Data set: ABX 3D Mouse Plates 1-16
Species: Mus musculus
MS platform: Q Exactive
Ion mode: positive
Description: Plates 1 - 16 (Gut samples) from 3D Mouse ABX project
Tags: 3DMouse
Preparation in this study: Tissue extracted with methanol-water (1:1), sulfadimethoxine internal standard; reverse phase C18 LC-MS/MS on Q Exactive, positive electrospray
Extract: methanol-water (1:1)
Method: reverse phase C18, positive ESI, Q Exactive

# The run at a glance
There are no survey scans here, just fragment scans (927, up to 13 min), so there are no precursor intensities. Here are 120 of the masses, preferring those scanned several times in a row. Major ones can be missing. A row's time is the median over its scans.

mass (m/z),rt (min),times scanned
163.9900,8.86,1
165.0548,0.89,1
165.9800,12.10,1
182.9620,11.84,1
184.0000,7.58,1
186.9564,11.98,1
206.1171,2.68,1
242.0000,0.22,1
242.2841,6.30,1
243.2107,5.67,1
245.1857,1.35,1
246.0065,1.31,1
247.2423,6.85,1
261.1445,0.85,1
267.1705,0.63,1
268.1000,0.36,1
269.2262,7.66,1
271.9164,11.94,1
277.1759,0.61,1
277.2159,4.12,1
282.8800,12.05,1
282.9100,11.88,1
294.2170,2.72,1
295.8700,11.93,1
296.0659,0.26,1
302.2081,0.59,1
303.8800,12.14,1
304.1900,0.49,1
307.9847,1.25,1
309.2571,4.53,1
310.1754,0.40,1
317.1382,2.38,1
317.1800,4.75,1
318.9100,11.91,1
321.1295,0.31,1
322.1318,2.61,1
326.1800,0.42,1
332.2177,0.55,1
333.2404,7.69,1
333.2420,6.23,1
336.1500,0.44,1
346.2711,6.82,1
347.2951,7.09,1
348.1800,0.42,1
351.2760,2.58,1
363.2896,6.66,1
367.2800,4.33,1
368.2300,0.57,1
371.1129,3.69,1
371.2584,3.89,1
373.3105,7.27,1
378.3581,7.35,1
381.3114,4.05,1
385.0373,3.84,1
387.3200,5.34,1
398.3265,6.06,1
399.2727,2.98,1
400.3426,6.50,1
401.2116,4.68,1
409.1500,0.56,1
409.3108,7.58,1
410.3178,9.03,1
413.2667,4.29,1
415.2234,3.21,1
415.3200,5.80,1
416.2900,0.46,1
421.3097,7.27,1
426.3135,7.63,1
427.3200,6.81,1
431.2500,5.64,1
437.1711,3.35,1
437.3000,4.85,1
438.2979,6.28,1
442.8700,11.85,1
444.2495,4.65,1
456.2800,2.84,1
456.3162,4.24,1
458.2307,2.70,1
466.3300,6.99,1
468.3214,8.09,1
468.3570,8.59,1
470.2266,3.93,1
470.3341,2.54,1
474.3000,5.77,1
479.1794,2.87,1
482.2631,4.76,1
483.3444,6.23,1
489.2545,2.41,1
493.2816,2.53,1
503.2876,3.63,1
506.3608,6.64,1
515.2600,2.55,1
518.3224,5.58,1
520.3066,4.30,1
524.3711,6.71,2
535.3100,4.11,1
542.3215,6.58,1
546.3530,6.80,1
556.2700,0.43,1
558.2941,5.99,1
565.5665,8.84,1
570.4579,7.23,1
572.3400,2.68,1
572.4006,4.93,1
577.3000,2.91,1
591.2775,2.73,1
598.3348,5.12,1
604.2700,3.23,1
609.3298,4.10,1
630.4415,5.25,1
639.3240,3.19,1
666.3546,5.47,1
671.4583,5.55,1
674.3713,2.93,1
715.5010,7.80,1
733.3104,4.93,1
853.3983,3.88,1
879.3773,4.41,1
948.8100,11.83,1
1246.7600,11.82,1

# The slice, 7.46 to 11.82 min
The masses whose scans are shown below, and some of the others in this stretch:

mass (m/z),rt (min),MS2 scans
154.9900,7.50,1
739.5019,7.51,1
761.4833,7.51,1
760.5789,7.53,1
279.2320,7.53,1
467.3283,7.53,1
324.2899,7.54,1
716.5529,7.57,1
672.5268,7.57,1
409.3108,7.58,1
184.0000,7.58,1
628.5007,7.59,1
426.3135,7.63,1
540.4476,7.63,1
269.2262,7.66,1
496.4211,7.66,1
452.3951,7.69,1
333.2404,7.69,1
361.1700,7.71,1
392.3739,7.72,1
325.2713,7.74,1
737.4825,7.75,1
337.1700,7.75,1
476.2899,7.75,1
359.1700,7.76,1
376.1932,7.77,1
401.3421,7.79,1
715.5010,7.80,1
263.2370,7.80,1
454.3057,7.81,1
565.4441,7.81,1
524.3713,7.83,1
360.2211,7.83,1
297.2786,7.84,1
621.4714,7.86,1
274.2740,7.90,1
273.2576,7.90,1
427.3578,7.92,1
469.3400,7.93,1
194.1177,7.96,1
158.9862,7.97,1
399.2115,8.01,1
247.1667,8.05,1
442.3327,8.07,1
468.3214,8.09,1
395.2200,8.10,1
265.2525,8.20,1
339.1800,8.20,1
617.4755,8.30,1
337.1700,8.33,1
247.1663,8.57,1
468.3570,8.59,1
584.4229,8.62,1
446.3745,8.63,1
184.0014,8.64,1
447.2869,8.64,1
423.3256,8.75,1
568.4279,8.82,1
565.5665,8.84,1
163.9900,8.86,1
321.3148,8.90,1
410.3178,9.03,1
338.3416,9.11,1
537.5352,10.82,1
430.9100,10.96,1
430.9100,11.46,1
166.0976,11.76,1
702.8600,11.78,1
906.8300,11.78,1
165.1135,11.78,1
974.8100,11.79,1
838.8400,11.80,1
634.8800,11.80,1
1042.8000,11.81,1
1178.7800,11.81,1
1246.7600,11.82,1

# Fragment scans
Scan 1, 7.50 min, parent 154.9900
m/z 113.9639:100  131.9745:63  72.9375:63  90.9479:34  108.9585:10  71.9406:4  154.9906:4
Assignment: Reads as inorganic or metal-containing ion. Estimated probability 0.80.

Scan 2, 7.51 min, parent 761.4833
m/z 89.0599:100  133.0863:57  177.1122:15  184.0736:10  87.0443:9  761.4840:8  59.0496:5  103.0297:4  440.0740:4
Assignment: Likely formula C42H66N4O7 ([M+Na]+, ion C42H66N4NaO7+). Another ion of the same compound would help confirm this. Estimated probability 0.86.
Fragment ions:
  m/z 761.4840 precursor
  m/z 87.0443 C4H7O2+
  m/z 59.0496 C3H7O+

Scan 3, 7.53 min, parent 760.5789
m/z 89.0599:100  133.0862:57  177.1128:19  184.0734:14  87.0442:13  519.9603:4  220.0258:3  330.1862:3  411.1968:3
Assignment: Tentatively CCCCCCCCCCCCCCOCCOCCOCCOCCOCCOCCOCCOCCOCCOCCOCCOCCO or a related isomer (C38H78O13, [M+NH4]+). Estimated probability 0.65. Class: Organooxygen compounds.
Fragment ions:
  m/z 177.1128 C8H17O4+
  m/z 133.0862 C6H13O3+
  m/z 89.0599 C4H9O2+
  m/z 87.0442 C4H7O2+

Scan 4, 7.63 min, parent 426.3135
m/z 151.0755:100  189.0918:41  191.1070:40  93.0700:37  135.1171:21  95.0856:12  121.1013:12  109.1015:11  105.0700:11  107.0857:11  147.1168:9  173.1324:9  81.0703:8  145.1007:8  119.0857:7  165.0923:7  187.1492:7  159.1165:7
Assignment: Small ions: 173.1324 C13H17+, 159.1165 C12H15+, 147.1168 C11H15+, 145.1007 C11H13+, 135.1171 C10H15+, 121.1013 C9H13+, 119.0857 C9H11+, 109.1015 C8H13+, 107.0857 C8H11+, 105.0700 C8H9+, 95.0856 C7H11+, 93.0700 C7H9+, 81.0703 C6H9+. Formula candidates: C24H45NO3P+ 0.19.

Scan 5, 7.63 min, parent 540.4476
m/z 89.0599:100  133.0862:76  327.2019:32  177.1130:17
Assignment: Tentatively CCCCCCCCCCCCCCOCCOCCOCCOCCOCCOCCOCCO or a related isomer (C28H58O8, [M+NH4]+). Estimated probability 0.61. Class: Organooxygen compounds.
Fragment ions:
  m/z 327.2019 C14H31O8+

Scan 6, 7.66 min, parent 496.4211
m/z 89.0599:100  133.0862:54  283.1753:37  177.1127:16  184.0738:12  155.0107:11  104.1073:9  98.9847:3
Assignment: Likely formula C26H54O7 ([M+NH4]+, ion C26H58NO7+). Estimated probability 0.90. Class: Organooxygen compounds.
Fragment ions:
  m/z 283.1753 C12H27O7+

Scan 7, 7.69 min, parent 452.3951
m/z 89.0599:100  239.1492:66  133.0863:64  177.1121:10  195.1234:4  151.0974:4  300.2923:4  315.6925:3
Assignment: [M+NH4]+ of C24H50O6; probably CCCCCCCCCCCCCCOCCOCCOCCOCCOCCO or a near isomer. Estimated probability 0.74. Class: Organooxygen compounds.
Fragment ions:
  m/z 239.1492 C10H23O6+
  m/z 195.1234 C8H19O5+

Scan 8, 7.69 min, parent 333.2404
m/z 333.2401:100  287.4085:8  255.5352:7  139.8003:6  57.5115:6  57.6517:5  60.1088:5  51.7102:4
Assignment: The ion is C19H34NaO3+. Another ion of the same compound would help confirm this.

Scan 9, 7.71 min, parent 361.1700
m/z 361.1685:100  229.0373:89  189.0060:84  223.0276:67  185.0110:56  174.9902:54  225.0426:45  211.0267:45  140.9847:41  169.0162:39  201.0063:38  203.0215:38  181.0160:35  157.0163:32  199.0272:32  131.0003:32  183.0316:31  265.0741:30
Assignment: Likely nickel adduct ion: NiC17H35O2S+. Estimated probability 0.69.

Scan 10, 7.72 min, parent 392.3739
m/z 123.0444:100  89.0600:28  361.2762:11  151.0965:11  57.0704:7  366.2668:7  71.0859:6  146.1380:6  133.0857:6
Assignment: Tentative composition C22H50NO4+.

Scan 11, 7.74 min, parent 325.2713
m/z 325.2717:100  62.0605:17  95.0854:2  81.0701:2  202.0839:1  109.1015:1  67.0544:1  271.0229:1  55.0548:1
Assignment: Small ions: 109.1015 C8H13+, 95.0854 C7H11+, 81.0701 C6H9+, 67.0544 C5H7+, 62.0605 C2H8NO+.

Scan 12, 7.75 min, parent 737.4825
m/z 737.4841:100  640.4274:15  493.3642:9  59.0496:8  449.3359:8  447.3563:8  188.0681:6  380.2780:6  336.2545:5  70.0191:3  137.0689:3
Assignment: Likely formula C40H66N4O7 ([M+Na]+, ion C40H66N4NaO7+). Another ion of the same compound would help confirm this. Estimated probability 0.84.
Fragment ions:
  m/z 737.4841 precursor
  m/z 380.2780 C20H39NNaO4+
  m/z 336.2545 C20H34NO3+
  m/z 188.0681 C9H11NNaO2+
  m/z 137.0689 C5H10N2NaO+
  m/z 59.0496 C3H7O+

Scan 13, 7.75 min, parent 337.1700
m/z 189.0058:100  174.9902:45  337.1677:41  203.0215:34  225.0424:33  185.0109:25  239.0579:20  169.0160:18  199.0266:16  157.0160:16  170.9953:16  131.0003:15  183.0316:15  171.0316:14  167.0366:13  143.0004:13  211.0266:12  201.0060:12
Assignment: Likely nickel adduct ion: NiC15H35O2S+. Estimated probability 0.66.

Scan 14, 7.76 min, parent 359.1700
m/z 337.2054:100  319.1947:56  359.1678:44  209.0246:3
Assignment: Likely iron adduct ion: FeC17H35O2S+. This scan alone may not settle the call. Estimated probability 0.82.

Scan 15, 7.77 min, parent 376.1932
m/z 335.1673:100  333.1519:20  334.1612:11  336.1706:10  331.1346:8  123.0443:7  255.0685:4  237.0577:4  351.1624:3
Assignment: Small ions: 123.0443 C7H7O2+. Formula candidates: C21H30NO3S+ 0.12.

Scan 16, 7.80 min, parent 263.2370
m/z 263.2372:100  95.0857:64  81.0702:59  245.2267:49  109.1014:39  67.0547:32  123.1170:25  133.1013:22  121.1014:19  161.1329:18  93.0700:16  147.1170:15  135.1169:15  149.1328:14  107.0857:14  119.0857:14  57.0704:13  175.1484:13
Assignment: The ion is C18H31O+. Estimated probability 1.00.
Fragment ions:
  m/z 263.2372 precursor
  m/z 245.2267 C18H29+ (H2O lost)
  m/z 175.1484 C13H19+ (C5H12O lost)
  m/z 161.1329 C12H17+
  m/z 149.1328 C11H17+
  m/z 147.1170 C11H15+
  m/z 135.1169 C10H15+
  m/z 133.1013 C10H13+
  m/z 123.1170 C9H15+
  m/z 121.1014 C9H13+
  m/z 119.0857 C9H11+
  m/z 109.1014 C8H13+
  m/z 107.0857 C8H11+
  m/z 95.0857 C7H11+
  m/z 93.0700 C7H9+
  m/z 81.0702 C6H9+
  m/z 67.0547 C5H7+
  m/z 57.0704 C4H9+

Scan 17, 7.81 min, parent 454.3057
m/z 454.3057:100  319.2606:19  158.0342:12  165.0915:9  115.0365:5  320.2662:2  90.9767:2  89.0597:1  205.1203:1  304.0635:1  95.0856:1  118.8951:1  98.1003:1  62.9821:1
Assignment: Small ions: 95.0856 C7H11+, 89.0597 C4H9O2+.

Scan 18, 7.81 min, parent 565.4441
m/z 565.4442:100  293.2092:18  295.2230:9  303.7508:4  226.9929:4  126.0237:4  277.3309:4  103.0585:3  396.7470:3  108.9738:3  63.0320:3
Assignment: Tentative composition C32H62NaO6+. This scan alone may not settle the call.

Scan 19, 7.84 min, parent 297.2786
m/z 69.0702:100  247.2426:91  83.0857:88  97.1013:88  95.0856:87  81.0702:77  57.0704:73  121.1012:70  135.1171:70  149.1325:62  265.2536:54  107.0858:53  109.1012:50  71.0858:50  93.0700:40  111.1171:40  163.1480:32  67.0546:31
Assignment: A weak lead: FA 18:1 methyl ester, C19H36O2, [M+H]+. Estimated probability 0.65.
Fragment ions:
  m/z 265.2536 C18H33O+ (CH4O lost)
  m/z 247.2426 C18H31+
  m/z 163.1480 C12H19+
  m/z 149.1325 C11H17+
  m/z 135.1171 C10H15+
  m/z 121.1012 C9H13+
  m/z 111.1171 C8H15+
  m/z 109.1012 C8H13+
  m/z 107.0858 C8H11+
  m/z 97.1013 C7H13+
  m/z 95.0856 C7H11+
  m/z 93.0700 C7H9+
  m/z 83.0857 C6H11+
  m/z 81.0702 C6H9+
  m/z 71.0858 C5H11+
  m/z 69.0702 C5H9+
  m/z 67.0546 C5H7+
  m/z 57.0704 C4H9+

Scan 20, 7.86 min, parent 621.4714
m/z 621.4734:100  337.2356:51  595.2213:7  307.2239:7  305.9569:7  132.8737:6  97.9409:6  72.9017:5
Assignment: Tentative composition C35H66NaO7+.
Fragment ions:
  m/z 621.4734 precursor
  m/z 337.2356 C18H34NaO4+
  m/z 307.2239 C17H32NaO3+

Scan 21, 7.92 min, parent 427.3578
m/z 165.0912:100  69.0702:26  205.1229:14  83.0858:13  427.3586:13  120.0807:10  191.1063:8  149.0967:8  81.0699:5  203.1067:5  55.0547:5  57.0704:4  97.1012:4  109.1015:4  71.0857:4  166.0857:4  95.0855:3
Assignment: Formula candidates: C29H47O2+ 0.83. Assuming C29H47O2+: fragment formulas: 205.1229 C13H17O2+, 203.1067 C13H15O2+, 191.1063 C12H15O2+, 165.0912 C10H13O2+, 149.0967 C10H13O+, 97.1012 C7H13+, 83.0858 C6H11+, 81.0699 C6H9+, 69.0702 C5H9+, 57.0704 C4H9+, 55.0547 C4H7+.

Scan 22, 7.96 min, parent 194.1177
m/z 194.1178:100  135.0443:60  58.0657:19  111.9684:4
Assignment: Tentatively (4-carboxyphenyl)methyl-trimethylazanium, C[N+](C)(C)Cc1ccc(C(=O)O)cc1 (C11H16NO2, [M]+). Estimated probability 0.58.
Possible structures for C11H16NO2 [M]+ (probability):
  (4-carboxyphenyl)methyl-trimethylazanium, C[N+](C)(C)Cc1ccc(C(=O)O)cc1: 58%
  (3-carboxyphenyl)methyl-trimethylazanium, C[N+](C)(C)Cc1cccc(C(=O)O)c1: 6%
  something else: 36%
Fragment ions:
  m/z 194.1178 precursor
  m/z 135.0443 C8H7O2+ (C3H9N lost)
  m/z 58.0657 C3H8N+

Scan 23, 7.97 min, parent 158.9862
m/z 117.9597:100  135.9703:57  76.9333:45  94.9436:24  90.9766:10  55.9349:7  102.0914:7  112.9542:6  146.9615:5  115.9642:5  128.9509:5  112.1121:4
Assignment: Reads as inorganic or metal-containing ion. Estimated probability 0.80.

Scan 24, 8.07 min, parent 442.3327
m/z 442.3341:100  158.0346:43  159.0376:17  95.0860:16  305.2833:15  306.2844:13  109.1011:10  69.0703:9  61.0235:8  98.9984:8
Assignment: Small ions: 109.1011 C8H13+, 95.0860 C7H11+, 69.0703 C5H9+.

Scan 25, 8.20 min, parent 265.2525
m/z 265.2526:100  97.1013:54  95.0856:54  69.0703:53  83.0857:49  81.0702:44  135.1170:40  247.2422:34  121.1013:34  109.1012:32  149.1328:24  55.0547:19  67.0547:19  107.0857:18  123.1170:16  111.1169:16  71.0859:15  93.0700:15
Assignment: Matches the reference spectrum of FA 18:1: C18H34O2, ion [M+H-H2O]+. Class: fatty acid.
Fragment ions:
  m/z 265.2526 precursor
  m/z 247.2422 C18H31+ (H2O lost)
  m/z 149.1328 C11H17+
  m/z 135.1170 C10H15+
  m/z 123.1170 C9H15+
  m/z 121.1013 C9H13+
  m/z 111.1169 C8H15+
  m/z 109.1012 C8H13+
  m/z 107.0857 C8H11+
  m/z 97.1013 C7H13+
  m/z 95.0856 C7H11+
  m/z 93.0700 C7H9+
  m/z 83.0857 C6H11+
  m/z 81.0702 C6H9+
  m/z 71.0859 C5H11+
  m/z 69.0703 C5H9+
  m/z 67.0547 C5H7+
  m/z 55.0547 C4H7+

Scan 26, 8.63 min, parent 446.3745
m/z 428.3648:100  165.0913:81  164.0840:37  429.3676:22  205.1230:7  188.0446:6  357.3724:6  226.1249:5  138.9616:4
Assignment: Formula only (level 4): C27H47N3O2, [M+H]+.
Fragment ions:
  m/z 428.3648 C27H46N3O+ (H2O lost)
  m/z 205.1230 C13H17O2+
  m/z 165.0913 C10H13O2+
  m/z 164.0840 C10H12O2+•

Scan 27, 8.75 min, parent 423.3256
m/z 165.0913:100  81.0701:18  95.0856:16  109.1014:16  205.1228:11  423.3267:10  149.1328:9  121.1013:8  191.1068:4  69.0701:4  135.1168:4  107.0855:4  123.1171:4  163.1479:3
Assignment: The ion is C29H43O2+. Estimated probability 1.00.
Possible structures (probability):
  CC(C)=CCCC(C)=CC=CC(C)=CCCC1(C)CCc2c(C)c(O)c(C)c(C)c2O1 as [M+H]+: 22%
  Vatiquinone, CC(C)=CCCC(C)=CCCC(C)=CCCC(C)(O)CCC1=C(C)C(=O)C(C)=C(C)C1=O as [M+H-H2O]+: 21%
  something else: 57%
Fragment ions:
  m/z 423.3267 precursor
  m/z 205.1228 C13H17O2+
  m/z 191.1068 C12H15O2+
  m/z 165.0913 C10H13O2+
  m/z 149.1328 C11H17+
  m/z 135.1168 C10H15+
  m/z 121.1013 C9H13+
  m/z 109.1014 C8H13+
  m/z 95.0856 C7H11+
  m/z 81.0701 C6H9+
  m/z 69.0701 C5H9+

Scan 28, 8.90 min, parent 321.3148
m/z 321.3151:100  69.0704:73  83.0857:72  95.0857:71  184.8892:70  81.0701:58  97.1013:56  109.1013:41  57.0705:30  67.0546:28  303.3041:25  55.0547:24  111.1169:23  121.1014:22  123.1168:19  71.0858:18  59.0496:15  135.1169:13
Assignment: The ion is C22H41O+. Estimated probability 1.00. Class: Fatty Acyls.
Fragment ions:
  m/z 321.3151 precursor
  m/z 303.3041 C22H39+ (H2O lost)
  m/z 135.1169 C10H15+
  m/z 123.1168 C9H15+
  m/z 121.1014 C9H13+
  m/z 111.1169 C8H15+
  m/z 109.1013 C8H13+
  m/z 97.1013 C7H13+
  m/z 95.0857 C7H11+
  m/z 83.0857 C6H11+
  m/z 81.0701 C6H9+
  m/z 71.0858 C5H11+
  m/z 69.0704 C5H9+
  m/z 67.0546 C5H7+
  m/z 59.0496 C3H7O+
  m/z 57.0705 C4H9+
  m/z 55.0547 C4H7+

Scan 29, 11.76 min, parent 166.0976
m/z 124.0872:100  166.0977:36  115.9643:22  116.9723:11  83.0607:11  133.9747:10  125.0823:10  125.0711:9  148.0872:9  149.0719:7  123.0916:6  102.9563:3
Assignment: Likely formula C8H11N3O ([M+H]+, ion C8H12N3O+). Estimated probability 0.93.
Fragment ions:
  m/z 166.0977 precursor
  m/z 149.0719 C8H9N2O+ (NH3 lost)
  m/z 148.0872 C8H10N3+ (H2O lost)
  m/z 125.0711 C6H9N2O+ (C2H3N lost)
  m/z 124.0872 C6H10N3+ (C2H2O lost)
  m/z 123.0916 C7H11N2+ (HNCO lost)
  m/z 83.0607 C4H7N2+ (C4H5NO lost)

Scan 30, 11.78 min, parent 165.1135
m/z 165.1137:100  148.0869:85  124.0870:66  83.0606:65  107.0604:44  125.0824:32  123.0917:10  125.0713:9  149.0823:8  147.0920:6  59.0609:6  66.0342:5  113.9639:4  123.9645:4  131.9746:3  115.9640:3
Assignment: The ion is C8H13N4+. Estimated probability 1.00.
Fragment ions:
  m/z 165.1137 precursor
  m/z 149.0823 C7H9N4+ (CH4 lost)
  m/z 148.0869 C8H10N3+ (NH3 lost)
  m/z 125.0824 C5H9N4+ (C3H4 lost)
  m/z 124.0870 C6H10N3+ (C2H3N lost)
  m/z 123.0917 C7H11N2+ (CH2N2 lost)
  m/z 107.0604 C6H7N2+ (C2H6N2 lost)
  m/z 83.0606 C4H7N2+ (C4H6N2 lost)
  m/z 66.0342 C4H4N+ (C4H9N3 lost)
  m/z 59.0609 C2H7N2+

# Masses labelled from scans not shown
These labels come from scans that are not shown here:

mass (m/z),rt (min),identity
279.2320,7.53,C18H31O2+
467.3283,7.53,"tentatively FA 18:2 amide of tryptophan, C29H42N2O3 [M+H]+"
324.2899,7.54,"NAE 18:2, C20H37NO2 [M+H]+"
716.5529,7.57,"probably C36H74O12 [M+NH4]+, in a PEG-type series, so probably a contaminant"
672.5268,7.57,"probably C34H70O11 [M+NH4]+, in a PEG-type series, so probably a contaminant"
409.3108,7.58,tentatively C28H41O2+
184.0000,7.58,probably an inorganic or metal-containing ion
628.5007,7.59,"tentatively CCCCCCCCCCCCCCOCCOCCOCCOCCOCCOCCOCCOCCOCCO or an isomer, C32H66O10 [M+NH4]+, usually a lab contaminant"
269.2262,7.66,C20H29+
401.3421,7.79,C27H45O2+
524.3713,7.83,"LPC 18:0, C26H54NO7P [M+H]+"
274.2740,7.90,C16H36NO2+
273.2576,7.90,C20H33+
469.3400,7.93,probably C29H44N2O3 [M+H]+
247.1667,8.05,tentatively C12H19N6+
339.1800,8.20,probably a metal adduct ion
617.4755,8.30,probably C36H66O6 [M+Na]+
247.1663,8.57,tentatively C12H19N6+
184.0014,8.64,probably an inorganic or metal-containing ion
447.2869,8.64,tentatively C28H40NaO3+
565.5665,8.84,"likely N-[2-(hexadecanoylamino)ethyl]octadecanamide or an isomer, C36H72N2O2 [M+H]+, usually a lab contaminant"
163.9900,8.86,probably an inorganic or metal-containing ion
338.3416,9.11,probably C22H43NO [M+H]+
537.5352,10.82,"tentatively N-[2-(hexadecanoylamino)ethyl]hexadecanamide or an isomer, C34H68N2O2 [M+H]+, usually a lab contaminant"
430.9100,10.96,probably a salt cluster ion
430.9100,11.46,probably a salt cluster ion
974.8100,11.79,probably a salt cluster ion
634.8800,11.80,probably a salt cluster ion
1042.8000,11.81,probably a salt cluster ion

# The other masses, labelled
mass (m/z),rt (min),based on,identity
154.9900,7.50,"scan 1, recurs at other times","probably an inorganic or metal-containing ion (perhaps background, or a peak's tail)"
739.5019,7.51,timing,probably [M+H]+ of the molecule that gives 761.4833 (C42H66N4O7)
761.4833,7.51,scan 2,probably C42H66N4O7 [M+Na]+
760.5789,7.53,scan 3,"tentatively CCCCCCCCCCCCCCOCCOCCOCCOCCOCCOCCOCCOCCOCCOCCOCCOCCO or an isomer, C38H78O13 [M+NH4]+, usually a lab contaminant"
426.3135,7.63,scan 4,unknown
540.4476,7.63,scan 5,"tentatively CCCCCCCCCCCCCCOCCOCCOCCOCCOCCOCCOCCO or an isomer, C28H58O8 [M+NH4]+, usually a lab contaminant"
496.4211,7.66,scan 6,"probably C26H54O7 [M+NH4]+, in a PEG-type series, so probably a contaminant"
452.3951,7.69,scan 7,"likely CCCCCCCCCCCCCCOCCOCCOCCOCCOCCO or an isomer, C24H50O6 [M+NH4]+, usually a lab contaminant"
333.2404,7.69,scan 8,probably C19H34NaO3+
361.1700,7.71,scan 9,probably a nickel adduct ion
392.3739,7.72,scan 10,tentatively C22H50NO4+
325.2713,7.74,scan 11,unknown
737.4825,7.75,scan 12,probably C40H66N4O7 [M+Na]+
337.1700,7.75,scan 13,probably a nickel adduct ion
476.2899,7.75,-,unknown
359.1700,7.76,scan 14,probably an iron adduct ion
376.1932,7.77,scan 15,unknown
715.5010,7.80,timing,probably [M+H]+ of the molecule that gives 737.4825 (C40H66N4O7)
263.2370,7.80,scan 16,C18H31O+
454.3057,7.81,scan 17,unknown
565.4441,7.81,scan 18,tentatively C32H62NaO6+
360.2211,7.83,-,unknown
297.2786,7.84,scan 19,"tentatively FA 18:1 methyl ester, C19H36O2 [M+H]+"
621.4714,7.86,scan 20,tentatively C35H66NaO7+
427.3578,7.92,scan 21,unknown
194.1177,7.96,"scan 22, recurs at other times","tentatively (4-carboxyphenyl)methyl-trimethylazanium, C11H16NO2 [M]+, usually a lab contaminant (perhaps background, or a peak's tail)"
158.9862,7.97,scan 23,probably an inorganic or metal-containing ion
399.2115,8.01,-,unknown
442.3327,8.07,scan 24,unknown
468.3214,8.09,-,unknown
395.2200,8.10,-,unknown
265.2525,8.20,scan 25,"putatively FA 18:1, C18H34O2 [M+H-H2O]+"
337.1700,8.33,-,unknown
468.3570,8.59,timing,probably [M+Na]+ of the molecule that gives 446.3745 (C27H47N3O2)
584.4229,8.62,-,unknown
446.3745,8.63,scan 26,probably C27H47N3O2 [M+H]+
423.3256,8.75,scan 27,C29H43O2+
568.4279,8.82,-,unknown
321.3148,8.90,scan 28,C22H41O+
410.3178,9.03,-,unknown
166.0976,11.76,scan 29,probably C8H11N3O [M+H]+
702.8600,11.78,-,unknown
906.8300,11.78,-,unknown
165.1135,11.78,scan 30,C8H13N4+
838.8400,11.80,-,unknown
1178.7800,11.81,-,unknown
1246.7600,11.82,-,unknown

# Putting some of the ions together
- At 7.51 min, 2 masses probably come from one molecule, C42H66N4O7: 761.4833 [M+Na]+ and 739.5019 [M+H]+.
- At 7.75 min, 2 masses probably come from one molecule, C40H66N4O7: 737.4825 [M+Na]+ and 715.5010 [M+H]+.
- At 8.63 min, 2 masses probably come from one molecule, C27H47N3O2: 446.3745 [M+H]+ and 468.3570 [M+Na]+.